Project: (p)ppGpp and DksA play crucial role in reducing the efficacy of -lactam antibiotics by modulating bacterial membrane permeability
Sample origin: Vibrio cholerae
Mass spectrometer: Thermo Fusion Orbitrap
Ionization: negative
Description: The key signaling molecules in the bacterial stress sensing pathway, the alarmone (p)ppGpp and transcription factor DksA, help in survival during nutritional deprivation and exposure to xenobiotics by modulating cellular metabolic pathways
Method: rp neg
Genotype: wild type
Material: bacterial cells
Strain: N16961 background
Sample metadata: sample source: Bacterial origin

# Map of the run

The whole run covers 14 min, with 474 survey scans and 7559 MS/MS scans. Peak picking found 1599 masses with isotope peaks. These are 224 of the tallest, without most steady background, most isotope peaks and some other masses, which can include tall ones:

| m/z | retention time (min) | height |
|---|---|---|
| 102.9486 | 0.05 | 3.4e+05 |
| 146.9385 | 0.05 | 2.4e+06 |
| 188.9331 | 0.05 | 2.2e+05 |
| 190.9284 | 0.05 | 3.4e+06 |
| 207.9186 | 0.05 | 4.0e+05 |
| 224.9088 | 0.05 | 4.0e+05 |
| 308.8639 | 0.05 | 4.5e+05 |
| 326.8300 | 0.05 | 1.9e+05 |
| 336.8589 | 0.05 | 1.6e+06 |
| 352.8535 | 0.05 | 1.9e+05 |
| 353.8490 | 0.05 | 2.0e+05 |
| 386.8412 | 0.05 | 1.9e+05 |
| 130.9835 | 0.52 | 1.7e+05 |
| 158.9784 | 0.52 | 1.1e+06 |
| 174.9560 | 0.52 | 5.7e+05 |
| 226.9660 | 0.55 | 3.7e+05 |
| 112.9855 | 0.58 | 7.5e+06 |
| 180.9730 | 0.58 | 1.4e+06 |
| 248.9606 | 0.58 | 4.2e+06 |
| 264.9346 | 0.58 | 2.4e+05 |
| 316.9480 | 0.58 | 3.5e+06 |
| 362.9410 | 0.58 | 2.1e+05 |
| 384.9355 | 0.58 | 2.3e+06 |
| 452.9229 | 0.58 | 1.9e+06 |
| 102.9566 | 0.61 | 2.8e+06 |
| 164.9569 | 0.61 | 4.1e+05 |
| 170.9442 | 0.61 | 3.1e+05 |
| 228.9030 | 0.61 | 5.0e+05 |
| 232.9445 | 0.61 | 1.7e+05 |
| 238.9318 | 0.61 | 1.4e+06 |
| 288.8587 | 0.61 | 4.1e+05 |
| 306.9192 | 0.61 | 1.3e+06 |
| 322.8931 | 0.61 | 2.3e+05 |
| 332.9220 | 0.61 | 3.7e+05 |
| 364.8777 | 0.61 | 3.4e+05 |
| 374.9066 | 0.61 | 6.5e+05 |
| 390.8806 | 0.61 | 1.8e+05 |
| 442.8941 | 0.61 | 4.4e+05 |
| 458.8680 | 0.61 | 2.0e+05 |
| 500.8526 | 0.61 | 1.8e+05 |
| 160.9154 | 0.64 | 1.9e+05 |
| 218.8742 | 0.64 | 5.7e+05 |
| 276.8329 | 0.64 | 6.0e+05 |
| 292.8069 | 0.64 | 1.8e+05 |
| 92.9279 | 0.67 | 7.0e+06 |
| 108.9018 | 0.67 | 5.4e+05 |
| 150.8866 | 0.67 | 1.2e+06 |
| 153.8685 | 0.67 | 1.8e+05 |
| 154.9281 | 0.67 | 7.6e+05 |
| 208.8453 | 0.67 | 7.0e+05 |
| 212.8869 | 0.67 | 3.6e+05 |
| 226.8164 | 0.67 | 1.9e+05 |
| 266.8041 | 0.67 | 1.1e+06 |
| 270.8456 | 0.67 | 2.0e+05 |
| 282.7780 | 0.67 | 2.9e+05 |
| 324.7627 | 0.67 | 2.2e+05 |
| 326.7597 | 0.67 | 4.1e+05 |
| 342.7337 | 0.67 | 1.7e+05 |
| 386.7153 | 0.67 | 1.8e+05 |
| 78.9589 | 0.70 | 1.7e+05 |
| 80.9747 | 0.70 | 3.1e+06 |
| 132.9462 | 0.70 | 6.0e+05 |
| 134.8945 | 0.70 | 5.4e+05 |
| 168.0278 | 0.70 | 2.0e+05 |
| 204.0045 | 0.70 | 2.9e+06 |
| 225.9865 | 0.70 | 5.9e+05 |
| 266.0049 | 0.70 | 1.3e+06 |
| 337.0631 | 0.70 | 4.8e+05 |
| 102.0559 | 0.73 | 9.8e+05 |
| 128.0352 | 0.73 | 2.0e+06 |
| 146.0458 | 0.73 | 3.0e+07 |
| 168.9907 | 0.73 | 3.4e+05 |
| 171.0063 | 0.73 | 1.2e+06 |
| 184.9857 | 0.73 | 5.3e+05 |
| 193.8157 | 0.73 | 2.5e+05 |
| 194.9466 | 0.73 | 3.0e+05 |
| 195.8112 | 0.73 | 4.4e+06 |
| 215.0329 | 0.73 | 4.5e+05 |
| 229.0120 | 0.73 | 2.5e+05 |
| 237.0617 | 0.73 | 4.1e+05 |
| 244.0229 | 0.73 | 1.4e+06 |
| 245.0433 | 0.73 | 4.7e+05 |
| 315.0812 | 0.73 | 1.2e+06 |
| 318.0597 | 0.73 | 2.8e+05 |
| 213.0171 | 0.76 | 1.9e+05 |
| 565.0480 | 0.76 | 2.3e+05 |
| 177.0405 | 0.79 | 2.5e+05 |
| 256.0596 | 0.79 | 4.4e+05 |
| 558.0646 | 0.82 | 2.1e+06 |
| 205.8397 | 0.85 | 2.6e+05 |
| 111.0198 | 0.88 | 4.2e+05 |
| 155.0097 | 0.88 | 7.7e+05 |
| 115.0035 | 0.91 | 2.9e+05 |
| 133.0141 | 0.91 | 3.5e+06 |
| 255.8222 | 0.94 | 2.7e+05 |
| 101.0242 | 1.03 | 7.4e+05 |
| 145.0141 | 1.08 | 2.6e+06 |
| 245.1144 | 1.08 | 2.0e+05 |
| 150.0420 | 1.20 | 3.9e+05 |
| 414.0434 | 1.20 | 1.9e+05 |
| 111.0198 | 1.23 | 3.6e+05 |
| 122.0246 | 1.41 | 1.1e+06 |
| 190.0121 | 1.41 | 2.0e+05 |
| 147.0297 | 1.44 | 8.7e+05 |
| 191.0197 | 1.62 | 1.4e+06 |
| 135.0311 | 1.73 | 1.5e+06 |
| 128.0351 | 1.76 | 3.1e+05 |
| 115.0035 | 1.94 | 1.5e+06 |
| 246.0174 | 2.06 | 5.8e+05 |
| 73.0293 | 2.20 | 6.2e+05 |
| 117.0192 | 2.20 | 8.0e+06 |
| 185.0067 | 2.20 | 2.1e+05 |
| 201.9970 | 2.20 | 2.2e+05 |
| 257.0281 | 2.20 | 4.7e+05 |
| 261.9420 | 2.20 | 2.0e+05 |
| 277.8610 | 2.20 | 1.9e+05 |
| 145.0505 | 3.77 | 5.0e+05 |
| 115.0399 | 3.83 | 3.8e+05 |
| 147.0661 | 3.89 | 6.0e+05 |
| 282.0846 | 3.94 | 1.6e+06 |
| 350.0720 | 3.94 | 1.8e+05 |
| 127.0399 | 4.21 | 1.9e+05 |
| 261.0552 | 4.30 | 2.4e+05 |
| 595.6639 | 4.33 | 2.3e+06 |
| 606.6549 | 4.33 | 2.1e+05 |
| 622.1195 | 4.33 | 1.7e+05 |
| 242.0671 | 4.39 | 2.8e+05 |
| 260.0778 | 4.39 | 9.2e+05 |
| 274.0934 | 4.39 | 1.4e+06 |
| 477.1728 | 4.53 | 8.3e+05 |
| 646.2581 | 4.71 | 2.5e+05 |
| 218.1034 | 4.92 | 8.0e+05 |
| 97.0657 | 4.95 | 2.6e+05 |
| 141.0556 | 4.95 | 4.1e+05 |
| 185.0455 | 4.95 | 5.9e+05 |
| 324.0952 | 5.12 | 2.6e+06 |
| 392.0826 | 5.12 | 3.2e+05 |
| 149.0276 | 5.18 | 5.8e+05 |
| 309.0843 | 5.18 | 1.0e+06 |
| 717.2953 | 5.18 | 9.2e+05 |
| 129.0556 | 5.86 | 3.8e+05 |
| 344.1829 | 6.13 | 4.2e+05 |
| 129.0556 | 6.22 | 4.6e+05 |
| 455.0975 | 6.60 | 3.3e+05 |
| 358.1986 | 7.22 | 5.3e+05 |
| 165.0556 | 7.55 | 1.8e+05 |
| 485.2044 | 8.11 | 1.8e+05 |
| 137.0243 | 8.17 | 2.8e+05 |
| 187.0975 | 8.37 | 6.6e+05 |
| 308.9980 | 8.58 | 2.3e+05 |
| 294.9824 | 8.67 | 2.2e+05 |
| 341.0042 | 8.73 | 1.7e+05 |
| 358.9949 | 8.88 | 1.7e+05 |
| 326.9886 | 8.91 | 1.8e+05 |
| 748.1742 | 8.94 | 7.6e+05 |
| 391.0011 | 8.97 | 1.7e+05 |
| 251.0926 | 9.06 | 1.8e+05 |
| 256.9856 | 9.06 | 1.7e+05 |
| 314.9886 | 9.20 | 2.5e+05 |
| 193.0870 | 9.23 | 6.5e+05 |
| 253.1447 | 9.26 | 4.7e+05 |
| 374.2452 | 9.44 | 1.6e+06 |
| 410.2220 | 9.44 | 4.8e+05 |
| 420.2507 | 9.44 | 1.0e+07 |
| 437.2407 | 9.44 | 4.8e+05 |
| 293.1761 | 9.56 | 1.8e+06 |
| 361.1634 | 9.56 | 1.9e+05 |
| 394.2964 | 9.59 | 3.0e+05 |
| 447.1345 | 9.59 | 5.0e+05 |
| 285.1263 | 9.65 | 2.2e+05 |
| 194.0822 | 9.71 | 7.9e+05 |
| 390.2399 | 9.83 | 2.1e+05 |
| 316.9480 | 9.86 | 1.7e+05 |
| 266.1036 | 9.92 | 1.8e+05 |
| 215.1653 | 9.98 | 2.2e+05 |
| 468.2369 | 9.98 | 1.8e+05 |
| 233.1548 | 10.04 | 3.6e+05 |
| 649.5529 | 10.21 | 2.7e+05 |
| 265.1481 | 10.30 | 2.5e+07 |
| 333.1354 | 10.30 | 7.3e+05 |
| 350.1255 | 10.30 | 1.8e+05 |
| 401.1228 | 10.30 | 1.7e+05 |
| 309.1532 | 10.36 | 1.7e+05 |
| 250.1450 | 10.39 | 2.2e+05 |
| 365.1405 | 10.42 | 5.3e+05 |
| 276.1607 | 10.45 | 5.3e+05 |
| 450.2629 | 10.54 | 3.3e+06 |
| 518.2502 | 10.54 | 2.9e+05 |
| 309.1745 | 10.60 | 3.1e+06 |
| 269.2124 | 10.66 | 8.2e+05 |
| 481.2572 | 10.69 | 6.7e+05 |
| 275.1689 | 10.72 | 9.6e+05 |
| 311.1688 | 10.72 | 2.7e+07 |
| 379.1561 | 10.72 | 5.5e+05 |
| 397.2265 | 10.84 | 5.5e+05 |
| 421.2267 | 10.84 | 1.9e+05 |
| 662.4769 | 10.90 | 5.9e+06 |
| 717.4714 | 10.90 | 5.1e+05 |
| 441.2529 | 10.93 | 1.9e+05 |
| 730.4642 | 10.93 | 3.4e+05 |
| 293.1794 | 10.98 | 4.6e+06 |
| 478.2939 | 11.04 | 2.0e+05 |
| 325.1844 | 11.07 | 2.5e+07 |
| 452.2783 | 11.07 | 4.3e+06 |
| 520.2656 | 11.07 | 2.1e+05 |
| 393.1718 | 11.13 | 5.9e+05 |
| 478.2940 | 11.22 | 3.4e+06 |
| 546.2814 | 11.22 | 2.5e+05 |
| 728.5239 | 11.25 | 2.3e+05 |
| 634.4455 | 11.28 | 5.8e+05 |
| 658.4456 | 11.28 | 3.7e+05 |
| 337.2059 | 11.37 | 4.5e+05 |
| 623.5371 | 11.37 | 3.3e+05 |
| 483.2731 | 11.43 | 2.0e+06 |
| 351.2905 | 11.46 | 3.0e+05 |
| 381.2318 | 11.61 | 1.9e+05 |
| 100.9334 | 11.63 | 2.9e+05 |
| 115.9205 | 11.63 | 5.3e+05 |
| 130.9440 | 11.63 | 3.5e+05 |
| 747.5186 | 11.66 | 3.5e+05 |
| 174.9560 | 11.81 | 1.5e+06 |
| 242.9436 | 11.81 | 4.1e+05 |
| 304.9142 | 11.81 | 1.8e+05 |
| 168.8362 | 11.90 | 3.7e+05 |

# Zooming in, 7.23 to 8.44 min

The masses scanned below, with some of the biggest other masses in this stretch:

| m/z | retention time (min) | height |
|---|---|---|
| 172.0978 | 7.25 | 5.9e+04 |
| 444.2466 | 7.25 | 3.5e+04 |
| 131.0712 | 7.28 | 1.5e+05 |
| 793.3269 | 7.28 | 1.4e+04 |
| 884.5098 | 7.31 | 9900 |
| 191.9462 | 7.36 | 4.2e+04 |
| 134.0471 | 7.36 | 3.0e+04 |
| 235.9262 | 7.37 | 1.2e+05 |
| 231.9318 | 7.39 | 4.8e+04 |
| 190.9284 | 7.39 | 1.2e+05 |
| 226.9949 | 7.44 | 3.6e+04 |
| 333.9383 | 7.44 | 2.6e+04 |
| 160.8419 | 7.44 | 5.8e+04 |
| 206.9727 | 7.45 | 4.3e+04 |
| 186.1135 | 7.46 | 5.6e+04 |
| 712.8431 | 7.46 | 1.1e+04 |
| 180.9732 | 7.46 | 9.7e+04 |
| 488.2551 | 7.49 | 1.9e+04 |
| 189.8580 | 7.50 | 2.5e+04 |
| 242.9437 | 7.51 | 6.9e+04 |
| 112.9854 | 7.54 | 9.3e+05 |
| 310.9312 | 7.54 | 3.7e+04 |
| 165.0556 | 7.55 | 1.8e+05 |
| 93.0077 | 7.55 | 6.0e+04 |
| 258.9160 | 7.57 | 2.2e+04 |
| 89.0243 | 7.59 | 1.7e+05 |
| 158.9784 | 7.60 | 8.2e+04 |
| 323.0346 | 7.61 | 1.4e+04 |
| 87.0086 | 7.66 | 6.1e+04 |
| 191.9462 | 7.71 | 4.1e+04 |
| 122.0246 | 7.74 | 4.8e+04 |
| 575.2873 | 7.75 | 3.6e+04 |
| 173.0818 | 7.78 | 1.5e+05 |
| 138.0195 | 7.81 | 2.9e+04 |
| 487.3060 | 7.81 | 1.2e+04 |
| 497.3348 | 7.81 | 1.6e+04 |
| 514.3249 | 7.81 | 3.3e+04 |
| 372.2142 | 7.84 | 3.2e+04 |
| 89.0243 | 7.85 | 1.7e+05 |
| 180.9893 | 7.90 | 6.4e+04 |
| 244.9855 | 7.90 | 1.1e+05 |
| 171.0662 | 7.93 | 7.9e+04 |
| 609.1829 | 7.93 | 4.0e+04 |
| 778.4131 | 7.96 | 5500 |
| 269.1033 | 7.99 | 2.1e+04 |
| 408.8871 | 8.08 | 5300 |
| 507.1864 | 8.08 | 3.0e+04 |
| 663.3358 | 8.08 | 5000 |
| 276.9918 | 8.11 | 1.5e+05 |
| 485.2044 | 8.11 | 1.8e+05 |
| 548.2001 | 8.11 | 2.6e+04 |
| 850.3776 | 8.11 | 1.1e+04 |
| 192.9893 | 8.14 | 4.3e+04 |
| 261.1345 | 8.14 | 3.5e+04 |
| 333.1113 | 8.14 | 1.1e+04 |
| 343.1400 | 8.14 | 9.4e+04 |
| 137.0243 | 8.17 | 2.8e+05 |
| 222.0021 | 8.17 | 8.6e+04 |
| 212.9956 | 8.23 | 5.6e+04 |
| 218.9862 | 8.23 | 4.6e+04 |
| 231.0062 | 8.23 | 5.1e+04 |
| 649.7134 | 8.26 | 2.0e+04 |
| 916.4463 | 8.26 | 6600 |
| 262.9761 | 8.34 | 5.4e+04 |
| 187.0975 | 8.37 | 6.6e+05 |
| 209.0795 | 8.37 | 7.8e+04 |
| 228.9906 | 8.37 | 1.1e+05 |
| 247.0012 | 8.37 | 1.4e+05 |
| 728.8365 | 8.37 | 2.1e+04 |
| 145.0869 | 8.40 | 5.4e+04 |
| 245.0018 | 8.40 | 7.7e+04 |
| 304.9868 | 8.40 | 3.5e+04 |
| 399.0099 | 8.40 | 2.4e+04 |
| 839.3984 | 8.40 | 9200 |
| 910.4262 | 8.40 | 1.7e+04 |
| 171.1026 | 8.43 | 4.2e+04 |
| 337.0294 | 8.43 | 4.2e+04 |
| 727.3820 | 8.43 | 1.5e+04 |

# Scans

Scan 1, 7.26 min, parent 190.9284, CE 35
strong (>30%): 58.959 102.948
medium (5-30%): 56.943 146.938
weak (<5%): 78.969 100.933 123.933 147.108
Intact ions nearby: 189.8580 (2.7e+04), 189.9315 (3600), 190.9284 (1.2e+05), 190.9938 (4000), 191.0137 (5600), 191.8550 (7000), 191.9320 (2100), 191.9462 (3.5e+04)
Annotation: Likely inorganic or metal-containing ion.

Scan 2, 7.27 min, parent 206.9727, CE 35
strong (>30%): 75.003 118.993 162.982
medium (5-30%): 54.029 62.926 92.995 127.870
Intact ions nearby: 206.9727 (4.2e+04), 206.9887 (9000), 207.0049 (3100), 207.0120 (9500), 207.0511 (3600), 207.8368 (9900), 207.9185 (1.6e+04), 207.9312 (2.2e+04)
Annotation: Likely inorganic or metal-containing ion. This scan alone may not settle the call.

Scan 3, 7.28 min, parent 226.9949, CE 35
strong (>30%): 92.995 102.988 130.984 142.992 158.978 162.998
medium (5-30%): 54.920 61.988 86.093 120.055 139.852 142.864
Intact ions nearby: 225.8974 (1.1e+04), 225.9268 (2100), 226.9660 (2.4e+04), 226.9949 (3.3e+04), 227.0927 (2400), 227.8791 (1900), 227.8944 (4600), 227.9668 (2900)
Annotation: Best ion formula, uncertain: C5H2F7O2-. This spectrum alone may not be enough to confirm it. Some main peaks are unassigned, so the spectrum may be mixed.

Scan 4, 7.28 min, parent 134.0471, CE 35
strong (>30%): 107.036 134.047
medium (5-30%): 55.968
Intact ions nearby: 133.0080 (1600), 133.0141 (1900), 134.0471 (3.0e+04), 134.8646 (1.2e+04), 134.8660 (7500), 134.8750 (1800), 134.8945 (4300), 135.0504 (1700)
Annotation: C5H4N5-; most likely C5H5N5 as [M-H]-. No structure assigned. This scan alone may not settle the call.
Chance of each structure for C5H5N5 [M-H]-: 0.29 Adenine, Nc1nc[nH]c2ncnc1-2 | 0.71 none of these
Peak assignments: 107.036: C4H3N4- loss of HCN | 134.047: C5H4N5- precursor

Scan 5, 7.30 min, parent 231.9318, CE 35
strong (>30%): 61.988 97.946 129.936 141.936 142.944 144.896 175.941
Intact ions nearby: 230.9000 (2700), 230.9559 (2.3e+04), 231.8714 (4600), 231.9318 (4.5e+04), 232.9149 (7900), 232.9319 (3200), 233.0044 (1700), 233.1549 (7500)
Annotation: Likely inorganic or metal-containing ion.

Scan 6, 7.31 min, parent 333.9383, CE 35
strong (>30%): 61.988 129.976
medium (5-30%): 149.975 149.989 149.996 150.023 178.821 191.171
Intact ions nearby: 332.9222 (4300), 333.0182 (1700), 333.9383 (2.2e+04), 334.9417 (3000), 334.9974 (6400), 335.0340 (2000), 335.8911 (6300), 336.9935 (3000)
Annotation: Likely salt cluster ion: C4NO7F6Na2-.

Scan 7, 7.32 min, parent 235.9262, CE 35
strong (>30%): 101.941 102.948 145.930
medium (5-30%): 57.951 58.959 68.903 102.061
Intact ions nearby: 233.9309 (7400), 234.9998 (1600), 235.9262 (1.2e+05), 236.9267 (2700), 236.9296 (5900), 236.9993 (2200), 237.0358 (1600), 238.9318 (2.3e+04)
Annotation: Likely inorganic or metal-containing ion.

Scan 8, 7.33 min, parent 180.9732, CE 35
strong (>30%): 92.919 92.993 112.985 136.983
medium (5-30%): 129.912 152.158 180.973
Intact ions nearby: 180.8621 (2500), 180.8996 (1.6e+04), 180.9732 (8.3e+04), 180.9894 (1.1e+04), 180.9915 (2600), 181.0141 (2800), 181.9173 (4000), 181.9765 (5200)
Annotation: [M-H+HCOONa]- of C2HF3O2, probably Trifluoroacetic acid, O=C(O)C(F)(F)F. This ion alone may not settle the call.
Peak assignments: 112.985: C2F3O2- loss of CHNaO2 | 136.983: C2HF3NaO2- loss of CO2 | 180.973: C3HF3NaO4- precursor

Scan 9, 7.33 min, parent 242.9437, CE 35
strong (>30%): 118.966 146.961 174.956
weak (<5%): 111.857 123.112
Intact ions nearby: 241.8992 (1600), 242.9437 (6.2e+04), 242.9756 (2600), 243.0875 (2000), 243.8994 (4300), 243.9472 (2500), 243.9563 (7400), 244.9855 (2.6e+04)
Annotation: Likely inorganic or metal-containing ion. This scan alone may not settle the call.

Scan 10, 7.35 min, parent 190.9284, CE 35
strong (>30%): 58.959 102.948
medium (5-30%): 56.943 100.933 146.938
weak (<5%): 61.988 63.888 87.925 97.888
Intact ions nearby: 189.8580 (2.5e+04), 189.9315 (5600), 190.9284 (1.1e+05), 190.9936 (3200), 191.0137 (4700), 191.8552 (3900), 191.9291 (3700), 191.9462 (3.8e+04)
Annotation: Likely inorganic or metal-containing ion.

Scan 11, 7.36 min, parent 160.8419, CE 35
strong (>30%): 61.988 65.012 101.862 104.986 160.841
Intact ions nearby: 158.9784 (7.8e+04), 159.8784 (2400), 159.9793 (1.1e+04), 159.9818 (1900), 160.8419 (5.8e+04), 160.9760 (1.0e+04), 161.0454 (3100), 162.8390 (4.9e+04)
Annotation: Likely inorganic or metal-containing ion. This scan alone may not settle the call.

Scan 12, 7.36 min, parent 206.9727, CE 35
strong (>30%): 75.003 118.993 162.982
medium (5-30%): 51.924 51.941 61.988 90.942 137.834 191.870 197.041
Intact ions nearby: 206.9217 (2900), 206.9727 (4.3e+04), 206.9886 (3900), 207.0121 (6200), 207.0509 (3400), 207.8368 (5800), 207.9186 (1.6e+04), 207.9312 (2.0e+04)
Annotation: Likely inorganic or metal-containing ion. This scan alone may not settle the call.

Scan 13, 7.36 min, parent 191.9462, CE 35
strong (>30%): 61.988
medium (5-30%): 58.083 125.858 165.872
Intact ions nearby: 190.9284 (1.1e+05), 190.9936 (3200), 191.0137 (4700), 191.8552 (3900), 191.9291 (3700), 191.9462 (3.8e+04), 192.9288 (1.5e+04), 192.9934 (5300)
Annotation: Likely inorganic or metal-containing ion. This scan alone may not settle the call.

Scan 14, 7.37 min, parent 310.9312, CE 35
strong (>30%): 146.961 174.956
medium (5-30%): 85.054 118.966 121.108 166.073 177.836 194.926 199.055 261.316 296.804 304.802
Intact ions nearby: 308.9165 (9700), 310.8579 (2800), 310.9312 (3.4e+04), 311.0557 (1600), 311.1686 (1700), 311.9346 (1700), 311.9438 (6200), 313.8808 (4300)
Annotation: Likely inorganic or metal-containing ion.

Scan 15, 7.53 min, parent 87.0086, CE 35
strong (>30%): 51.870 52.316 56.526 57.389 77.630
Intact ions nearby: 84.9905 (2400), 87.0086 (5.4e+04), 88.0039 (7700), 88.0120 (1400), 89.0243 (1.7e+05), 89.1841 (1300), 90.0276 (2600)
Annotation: Ion formula C3H3O3-; adduct and structure open. Possibly formed in the source. Some main peaks are unassigned, so the spectrum may be mixed.

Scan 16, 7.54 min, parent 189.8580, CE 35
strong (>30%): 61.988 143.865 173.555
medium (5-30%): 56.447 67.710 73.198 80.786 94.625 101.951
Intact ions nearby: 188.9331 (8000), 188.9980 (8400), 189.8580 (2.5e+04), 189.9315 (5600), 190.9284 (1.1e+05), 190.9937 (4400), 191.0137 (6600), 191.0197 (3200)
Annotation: Likely inorganic or metal-containing ion. This scan alone may not settle the call.

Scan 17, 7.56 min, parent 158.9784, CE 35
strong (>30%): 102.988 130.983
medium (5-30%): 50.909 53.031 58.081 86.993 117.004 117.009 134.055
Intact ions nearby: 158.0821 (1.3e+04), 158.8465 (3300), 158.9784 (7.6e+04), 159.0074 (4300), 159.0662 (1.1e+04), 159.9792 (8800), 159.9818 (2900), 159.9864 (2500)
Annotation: Likely magnesium adduct ion: MgC3H3O6-.

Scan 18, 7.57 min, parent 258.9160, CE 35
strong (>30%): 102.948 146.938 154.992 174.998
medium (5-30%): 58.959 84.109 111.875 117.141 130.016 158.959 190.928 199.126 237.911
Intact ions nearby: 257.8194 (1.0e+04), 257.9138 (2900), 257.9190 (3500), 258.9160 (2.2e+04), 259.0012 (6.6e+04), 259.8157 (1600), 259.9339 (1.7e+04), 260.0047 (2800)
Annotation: Likely inorganic or metal-containing ion. The spectrum may be mixed.

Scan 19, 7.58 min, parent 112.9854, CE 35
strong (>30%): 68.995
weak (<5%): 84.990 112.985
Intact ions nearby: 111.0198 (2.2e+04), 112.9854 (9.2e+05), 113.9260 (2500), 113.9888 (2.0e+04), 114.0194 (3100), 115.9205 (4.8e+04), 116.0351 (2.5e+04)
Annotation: [M-H]- of C2HF3O2, probably Trifluoroacetic acid, O=C(O)C(F)(F)F. Likely class: Carboxylic acids and derivatives.
Chance of each structure for C2HF3O2 [M-H]-: 0.81 Trifluoroacetic acid, O=C(O)C(F)(F)F | 0.19 none of these
Peak assignments: 68.995: CF3- loss of CO2 | 112.985: C2F3O2- precursor

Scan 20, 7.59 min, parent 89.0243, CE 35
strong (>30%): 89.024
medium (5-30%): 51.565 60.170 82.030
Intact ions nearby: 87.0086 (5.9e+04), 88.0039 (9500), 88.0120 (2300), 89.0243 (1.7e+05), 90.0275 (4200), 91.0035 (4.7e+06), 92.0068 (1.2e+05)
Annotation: Best ion formula, uncertain: C3H5O3-. Possibly formed in the source.

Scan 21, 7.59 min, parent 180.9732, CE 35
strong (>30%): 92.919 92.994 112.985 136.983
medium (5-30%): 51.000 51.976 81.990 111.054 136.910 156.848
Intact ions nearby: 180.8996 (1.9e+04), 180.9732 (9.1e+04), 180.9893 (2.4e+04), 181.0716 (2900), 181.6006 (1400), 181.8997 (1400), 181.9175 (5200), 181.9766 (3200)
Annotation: [M-H+HCOONa]- of C2HF3O2, probably Trifluoroacetic acid, O=C(O)C(F)(F)F. This ion alone may not settle the call.
Peak assignments: 112.985: C2F3O2- loss of CHNaO2 | 136.983: C2HF3NaO2- loss of CO2

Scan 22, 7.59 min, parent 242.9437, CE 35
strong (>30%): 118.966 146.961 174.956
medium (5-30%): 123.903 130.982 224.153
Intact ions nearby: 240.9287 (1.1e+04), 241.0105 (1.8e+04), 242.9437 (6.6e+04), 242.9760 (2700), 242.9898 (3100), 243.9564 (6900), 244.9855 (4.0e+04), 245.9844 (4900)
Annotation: Likely inorganic or metal-containing ion. This scan alone may not settle the call.

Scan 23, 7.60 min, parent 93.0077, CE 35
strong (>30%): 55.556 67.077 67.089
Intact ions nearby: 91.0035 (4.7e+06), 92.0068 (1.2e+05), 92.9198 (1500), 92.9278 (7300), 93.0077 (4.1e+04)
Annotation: Likely inorganic or metal-containing ion. This scan alone may not settle the call.

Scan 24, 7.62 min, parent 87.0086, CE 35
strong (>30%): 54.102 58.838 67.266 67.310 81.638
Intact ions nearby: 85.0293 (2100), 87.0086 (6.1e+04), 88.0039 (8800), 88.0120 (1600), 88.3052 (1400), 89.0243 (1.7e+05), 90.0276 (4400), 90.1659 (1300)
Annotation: Ion formula C3H3O3-; adduct and structure open. Possibly formed in the source. Some main peaks are unassigned, so the spectrum may be mixed.

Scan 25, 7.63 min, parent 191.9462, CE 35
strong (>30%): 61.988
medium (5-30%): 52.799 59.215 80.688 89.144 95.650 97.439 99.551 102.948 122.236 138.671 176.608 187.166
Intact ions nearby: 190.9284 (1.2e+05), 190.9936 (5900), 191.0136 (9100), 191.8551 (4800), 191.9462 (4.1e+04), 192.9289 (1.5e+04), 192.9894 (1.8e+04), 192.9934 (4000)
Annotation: Likely inorganic or metal-containing ion. This scan alone may not settle the call.

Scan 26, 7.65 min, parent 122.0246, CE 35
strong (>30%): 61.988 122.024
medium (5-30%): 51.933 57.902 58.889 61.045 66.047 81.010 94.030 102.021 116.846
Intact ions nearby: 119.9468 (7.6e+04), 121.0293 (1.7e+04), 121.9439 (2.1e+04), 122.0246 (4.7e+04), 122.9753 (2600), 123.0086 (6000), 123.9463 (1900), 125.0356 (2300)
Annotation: Best ion formula, uncertain: C6H4NO2-. This scan alone may not settle the call. Some main peaks are unassigned, so the spectrum may be mixed.

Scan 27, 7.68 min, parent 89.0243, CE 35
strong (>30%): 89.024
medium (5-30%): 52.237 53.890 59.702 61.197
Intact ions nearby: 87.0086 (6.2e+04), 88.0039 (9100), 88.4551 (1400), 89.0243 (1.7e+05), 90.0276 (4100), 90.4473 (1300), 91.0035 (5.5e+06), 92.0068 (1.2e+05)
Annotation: Best ion formula, uncertain: C3H5O3-. Possibly formed in the source.

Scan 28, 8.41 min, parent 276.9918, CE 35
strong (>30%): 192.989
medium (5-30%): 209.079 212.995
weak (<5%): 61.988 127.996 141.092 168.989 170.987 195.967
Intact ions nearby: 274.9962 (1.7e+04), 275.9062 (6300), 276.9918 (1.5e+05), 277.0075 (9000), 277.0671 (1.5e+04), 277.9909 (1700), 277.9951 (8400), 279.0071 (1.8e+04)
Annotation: Ion formula C6H4F6NaO4-; adduct and structure open. This ion alone may not settle the call.
Peak assignments: 192.989: C5H2F4NaO2- loss of CH2F2O2 | 212.995: C5H3F5NaO2- loss of CHFO2

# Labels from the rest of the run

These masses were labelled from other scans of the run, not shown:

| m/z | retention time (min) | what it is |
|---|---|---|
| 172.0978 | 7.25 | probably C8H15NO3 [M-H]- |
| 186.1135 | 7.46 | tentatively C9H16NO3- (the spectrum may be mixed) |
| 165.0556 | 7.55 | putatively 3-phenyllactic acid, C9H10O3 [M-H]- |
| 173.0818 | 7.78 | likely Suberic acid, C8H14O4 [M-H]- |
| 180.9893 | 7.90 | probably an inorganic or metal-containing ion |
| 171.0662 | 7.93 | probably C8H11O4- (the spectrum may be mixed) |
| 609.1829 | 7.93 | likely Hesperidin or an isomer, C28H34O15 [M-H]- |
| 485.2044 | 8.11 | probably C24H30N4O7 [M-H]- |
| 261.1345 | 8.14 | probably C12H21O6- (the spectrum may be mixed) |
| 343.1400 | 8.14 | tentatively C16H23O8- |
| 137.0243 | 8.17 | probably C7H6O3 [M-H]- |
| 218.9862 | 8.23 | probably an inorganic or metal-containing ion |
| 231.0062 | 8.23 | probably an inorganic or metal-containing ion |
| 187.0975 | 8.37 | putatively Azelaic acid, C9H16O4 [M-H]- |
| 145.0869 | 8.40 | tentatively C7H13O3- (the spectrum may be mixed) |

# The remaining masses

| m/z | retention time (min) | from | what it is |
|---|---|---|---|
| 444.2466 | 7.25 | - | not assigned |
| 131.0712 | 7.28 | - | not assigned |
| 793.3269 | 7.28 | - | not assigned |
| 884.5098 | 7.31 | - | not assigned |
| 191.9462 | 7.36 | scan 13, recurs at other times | probably an inorganic or metal-containing ion (perhaps background, or a peak's tail) |
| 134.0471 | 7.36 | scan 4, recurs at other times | probably C5H5N5 [M-H]- (perhaps background, or a peak's tail) |
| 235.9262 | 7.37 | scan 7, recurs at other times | probably an inorganic or metal-containing ion (perhaps background, or a peak's tail) |
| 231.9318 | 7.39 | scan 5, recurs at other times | probably an inorganic or metal-containing ion (perhaps background, or a peak's tail) |
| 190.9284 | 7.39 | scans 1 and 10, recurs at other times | probably an inorganic or metal-containing ion (perhaps background, or a peak's tail) |
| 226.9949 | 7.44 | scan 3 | tentatively C5H2F7O2- (the spectrum may be mixed) |
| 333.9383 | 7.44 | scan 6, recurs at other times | probably a salt cluster ion (perhaps background, or a peak's tail) |
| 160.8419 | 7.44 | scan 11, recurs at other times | probably an inorganic or metal-containing ion (perhaps background, or a peak's tail) |
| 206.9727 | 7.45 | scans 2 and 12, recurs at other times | probably an inorganic or metal-containing ion (perhaps background, or a peak's tail) |
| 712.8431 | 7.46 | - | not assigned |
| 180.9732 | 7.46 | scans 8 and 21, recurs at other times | likely Trifluoroacetic acid, C2HF3O2 [M-H+HCOONa]-, usually a lab contaminant (perhaps background, or a peak's tail) |
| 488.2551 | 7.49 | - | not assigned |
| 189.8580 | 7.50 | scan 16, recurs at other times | probably an inorganic or metal-containing ion (perhaps background, or a peak's tail) |
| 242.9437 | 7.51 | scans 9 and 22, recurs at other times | probably an inorganic or metal-containing ion (perhaps background, or a peak's tail) |
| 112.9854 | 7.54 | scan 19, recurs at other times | likely Trifluoroacetic acid, C2HF3O2 [M-H]-, usually a lab contaminant (perhaps background, or a peak's tail) |
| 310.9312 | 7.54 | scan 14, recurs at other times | probably an inorganic or metal-containing ion (perhaps background, or a peak's tail) |
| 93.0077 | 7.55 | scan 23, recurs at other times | probably an inorganic or metal-containing ion (perhaps background, or a peak's tail) |
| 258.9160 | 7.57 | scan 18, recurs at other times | probably an inorganic or metal-containing ion (perhaps background, or a peak's tail) |
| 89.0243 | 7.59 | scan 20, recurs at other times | tentatively C3H5O3- (perhaps background, or a peak's tail) |
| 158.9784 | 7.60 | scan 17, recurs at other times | probably a magnesium adduct ion (perhaps background, or a peak's tail) |
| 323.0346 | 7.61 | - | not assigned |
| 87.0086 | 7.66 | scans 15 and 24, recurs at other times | probably C3H3O3- (the spectrum may be mixed) (perhaps background, or a peak's tail) |
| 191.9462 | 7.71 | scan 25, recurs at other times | probably an inorganic or metal-containing ion (perhaps background, or a peak's tail) |
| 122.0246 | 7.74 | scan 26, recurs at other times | tentatively C6H4NO2- (the spectrum may be mixed) (perhaps background, or a peak's tail) |
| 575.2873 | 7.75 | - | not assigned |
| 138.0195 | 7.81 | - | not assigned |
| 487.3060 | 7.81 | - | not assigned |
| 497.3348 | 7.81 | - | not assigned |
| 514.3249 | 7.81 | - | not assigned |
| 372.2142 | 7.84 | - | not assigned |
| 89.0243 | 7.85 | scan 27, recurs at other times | tentatively C3H5O3- (perhaps background, or a peak's tail) |
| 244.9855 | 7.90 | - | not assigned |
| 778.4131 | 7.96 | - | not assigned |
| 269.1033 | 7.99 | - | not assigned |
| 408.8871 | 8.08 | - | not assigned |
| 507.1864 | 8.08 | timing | probably [M+Na-2H]- of the molecule that gives 485.2044 (C24H30N4O7) |
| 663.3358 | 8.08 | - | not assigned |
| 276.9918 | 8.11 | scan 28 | probably C6H4F6NaO4- |
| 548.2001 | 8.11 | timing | probably [M+NO3]- of the molecule that gives 485.2044 (C24H30N4O7) |
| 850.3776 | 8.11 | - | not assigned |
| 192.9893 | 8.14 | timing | probably an in-source fragment of the molecule that gives 276.9918 (C6H4F6NaO4-) |
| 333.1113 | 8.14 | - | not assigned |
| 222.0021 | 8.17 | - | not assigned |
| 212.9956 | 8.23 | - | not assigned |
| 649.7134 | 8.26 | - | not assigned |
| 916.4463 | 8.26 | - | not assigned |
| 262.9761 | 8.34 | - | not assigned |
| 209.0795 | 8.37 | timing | probably [M+Na-2H]- of the molecule that gives 187.0975 (putatively Azelaic acid) |
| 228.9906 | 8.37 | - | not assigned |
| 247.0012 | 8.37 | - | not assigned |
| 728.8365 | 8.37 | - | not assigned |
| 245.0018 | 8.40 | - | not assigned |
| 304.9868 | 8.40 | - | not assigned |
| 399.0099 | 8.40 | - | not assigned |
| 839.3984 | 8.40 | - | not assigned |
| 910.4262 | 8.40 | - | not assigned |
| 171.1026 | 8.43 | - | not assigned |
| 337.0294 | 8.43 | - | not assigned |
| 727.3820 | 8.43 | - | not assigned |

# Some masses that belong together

- At 8.11 min, 3 masses probably come from one molecule, C24H30N4O7: 485.2044 [M-H]-, 548.2001 [M+NO3]- and 507.1864 [M+Na-2H]-.
- At 8.37 min, 2 masses probably come from one molecule, putatively Azelaic acid (C9H16O4): 187.0975 [M-H]- and 209.0795 [M+Na-2H]-.